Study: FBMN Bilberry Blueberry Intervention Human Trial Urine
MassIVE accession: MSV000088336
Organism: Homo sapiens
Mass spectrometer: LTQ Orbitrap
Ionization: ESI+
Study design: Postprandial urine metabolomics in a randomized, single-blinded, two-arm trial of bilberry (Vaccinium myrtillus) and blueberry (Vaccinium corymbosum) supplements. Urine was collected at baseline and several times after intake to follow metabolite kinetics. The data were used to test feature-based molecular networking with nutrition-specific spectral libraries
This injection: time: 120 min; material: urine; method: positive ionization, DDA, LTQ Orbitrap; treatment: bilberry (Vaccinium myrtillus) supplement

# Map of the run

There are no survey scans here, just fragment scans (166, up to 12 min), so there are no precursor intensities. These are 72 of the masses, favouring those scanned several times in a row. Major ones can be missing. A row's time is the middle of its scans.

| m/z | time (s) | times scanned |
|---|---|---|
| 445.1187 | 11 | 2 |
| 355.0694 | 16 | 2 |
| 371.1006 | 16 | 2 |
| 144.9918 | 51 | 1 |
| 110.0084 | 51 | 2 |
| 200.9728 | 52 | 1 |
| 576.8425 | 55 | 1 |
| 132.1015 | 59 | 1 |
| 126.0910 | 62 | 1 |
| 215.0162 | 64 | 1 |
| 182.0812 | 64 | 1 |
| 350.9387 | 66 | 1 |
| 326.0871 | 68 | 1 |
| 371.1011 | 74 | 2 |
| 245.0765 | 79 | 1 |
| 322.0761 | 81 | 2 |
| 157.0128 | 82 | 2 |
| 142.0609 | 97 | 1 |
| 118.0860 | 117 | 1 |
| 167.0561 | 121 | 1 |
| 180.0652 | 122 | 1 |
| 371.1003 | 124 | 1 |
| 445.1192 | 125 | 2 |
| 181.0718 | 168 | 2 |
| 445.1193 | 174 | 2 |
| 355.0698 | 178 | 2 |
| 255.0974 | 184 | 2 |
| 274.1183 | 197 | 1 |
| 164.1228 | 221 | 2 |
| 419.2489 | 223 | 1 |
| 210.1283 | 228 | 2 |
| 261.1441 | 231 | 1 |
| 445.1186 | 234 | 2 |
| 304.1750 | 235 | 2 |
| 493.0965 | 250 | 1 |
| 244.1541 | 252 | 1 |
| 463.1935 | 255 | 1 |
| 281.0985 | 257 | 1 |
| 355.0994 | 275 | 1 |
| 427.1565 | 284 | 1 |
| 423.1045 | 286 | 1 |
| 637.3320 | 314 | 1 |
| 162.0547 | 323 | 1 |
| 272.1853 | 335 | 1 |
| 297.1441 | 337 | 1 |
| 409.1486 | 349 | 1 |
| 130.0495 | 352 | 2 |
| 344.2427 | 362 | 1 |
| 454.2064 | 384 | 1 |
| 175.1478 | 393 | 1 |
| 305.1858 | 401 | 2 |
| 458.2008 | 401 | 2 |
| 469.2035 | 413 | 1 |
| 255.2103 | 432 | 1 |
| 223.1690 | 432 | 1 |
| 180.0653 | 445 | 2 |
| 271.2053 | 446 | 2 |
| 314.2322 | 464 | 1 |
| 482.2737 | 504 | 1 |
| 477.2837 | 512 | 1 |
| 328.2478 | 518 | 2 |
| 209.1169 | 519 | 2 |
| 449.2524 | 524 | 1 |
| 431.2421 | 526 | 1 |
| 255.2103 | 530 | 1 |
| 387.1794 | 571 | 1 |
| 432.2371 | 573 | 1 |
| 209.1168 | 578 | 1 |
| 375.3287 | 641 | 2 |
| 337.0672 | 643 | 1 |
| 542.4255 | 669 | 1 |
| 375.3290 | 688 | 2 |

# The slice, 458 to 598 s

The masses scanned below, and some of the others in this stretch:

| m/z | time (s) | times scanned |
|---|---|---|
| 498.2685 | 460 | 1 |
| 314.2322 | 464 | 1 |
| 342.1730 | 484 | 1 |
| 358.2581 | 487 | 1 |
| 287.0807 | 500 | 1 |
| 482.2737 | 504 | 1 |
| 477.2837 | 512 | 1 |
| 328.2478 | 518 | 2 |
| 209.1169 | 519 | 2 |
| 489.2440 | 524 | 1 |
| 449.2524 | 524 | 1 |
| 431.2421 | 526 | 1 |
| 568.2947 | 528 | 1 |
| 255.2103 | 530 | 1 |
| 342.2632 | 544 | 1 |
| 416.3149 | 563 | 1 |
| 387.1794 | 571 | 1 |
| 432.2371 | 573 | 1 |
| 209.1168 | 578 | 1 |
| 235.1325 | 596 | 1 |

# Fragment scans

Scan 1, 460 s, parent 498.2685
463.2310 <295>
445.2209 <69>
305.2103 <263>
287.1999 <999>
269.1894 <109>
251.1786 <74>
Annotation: Likely formula C25H36O9 ([M+NH4]+, ion C25H40NO9+).
Chance of each structure for C25H36O9 [M+NH4]+:
0.31 11-Oxo-androsterone glucuronide, CC12CC(=O)C3C(CCC4CC(OC5OC(C(=O)O)C(O)C(O)C5O)CCC43C)C1CCC2=O
0.69 other
Peak formulas, by exact mass:
251.1786: C19H23+
269.1894: C19H25O+
287.1999: C19H27O2+
305.2103: C19H29O3+
445.2209: C25H33O7+ (loss of 2 H2O + NH3)
463.2310: C25H35O8+ (loss of H2O + NH3)

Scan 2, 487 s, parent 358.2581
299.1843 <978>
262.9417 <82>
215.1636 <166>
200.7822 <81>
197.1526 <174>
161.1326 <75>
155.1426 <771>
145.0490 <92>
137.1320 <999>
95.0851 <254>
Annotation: The ion is C19H36NO5+.
Peak formulas, by exact mass:
95.0851: C7H11+
137.1320: C10H17+
145.0490: C6H9O4+
155.1426: C10H19O+
161.1326: C12H17+
197.1526: C12H21O2+
215.1636: C12H23O3+
299.1843: C16H27O5+ (loss of C3H9N)

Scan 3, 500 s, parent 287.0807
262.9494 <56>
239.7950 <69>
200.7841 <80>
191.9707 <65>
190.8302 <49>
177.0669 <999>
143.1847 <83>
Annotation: Likely formula C9H20O6P2 ([M+H]+, ion C9H21O6P2+). This scan alone may not settle the call.
Chance of each structure for C9H20O6P2 [M+H]+:
0.24 CCC1(COP(C)(=O)OC)COP(C)(=O)OC1
0.76 other
Peak formulas, by exact mass:
177.0669: C7H14O3P+

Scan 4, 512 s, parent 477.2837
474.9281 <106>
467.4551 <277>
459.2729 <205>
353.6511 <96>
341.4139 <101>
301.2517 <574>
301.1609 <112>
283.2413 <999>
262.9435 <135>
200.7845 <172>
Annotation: Best ion formula, uncertain: C27H41O7+.
Peak formulas, by exact mass:
283.2413: C21H31+
301.2517: C21H33O+
459.2729: C27H39O6+ (loss of H2O)

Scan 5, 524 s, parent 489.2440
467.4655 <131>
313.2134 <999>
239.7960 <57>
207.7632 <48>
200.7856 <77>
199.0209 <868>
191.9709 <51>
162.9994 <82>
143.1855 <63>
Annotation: Likely formula C25H38O8 ([M+Na]+, ion C25H38NaO8+). This scan alone may not settle the call.
Chance of each structure for C25H38O8 [M+Na]+:
0.17 Androsterone glucuronide, CC12CCC3C(CCC4CC(OC5OC(C(=O)O)C(O)C(O)C5O)CCC43C)C1CCC2=O
0.83 other
Peak formulas, by exact mass:
162.9994: C6H4NaO4+
199.0209: C6H8NaO6+
313.2134: C19H30NaO2+

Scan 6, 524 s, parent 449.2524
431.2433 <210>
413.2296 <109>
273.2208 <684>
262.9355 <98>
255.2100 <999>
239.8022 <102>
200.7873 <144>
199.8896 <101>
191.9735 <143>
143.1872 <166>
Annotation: The ion is C25H37O7+.
Peak formulas, by exact mass:
255.2100: C19H27+
273.2208: C19H29O+
431.2433: C25H35O6+ (loss of H2O)

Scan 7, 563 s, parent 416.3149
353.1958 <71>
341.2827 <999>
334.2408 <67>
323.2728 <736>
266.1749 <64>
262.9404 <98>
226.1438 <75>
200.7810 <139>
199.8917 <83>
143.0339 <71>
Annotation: The ion is C26H42NO3+.
Peak formulas, by exact mass:
226.1438: C12H20NO3+
266.1749: C15H24NO3+
323.2728: C24H35+ (loss of C2H7NO3)
341.2827: C24H37O+ (loss of C2H5NO2)

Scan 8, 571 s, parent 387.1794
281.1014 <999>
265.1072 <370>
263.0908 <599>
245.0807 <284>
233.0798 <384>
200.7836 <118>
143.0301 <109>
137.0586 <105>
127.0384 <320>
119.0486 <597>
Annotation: Best ion formula, uncertain: C22H27O6+.
Peak formulas, by exact mass:
119.0486: C8H7O+
127.0384: C6H7O3+
137.0586: C8H9O2+
233.0798: C13H13O4+
245.0807: C14H13O4+
263.0908: C14H15O5+
265.1072: C14H17O5+
281.1014: C14H17O6+

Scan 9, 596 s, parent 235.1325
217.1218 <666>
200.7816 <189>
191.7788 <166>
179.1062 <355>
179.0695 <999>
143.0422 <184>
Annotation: The ion is C14H19O3+.
Peak formulas, by exact mass:
179.0695: C10H11O3+ (loss of C4H8)
179.1062: C11H15O2+ (loss of C3H4O)
217.1218: C14H17O2+ (loss of H2O)

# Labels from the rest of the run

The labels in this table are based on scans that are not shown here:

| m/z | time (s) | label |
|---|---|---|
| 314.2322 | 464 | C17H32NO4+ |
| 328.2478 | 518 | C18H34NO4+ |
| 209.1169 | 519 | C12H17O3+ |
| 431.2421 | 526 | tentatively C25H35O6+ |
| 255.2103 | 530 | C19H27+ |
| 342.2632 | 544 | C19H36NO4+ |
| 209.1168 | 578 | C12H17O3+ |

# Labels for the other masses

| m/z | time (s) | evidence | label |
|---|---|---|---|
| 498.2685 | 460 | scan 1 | probably C25H36O9 [M+NH4]+ |
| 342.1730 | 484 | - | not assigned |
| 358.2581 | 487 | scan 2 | C19H36NO5+ |
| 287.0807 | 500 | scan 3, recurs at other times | probably C9H20O6P2 [M+H]+ (perhaps background, or a peak's tail) |
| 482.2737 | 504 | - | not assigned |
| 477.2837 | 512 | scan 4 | tentatively C27H41O7+ |
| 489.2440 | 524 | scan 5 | probably C25H38O8 [M+Na]+ |
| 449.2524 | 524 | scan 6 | C25H37O7+ |
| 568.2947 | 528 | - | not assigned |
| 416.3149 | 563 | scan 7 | C26H42NO3+ |
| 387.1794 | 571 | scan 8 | tentatively C22H27O6+ |
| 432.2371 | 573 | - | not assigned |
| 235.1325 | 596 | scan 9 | C14H19O3+ |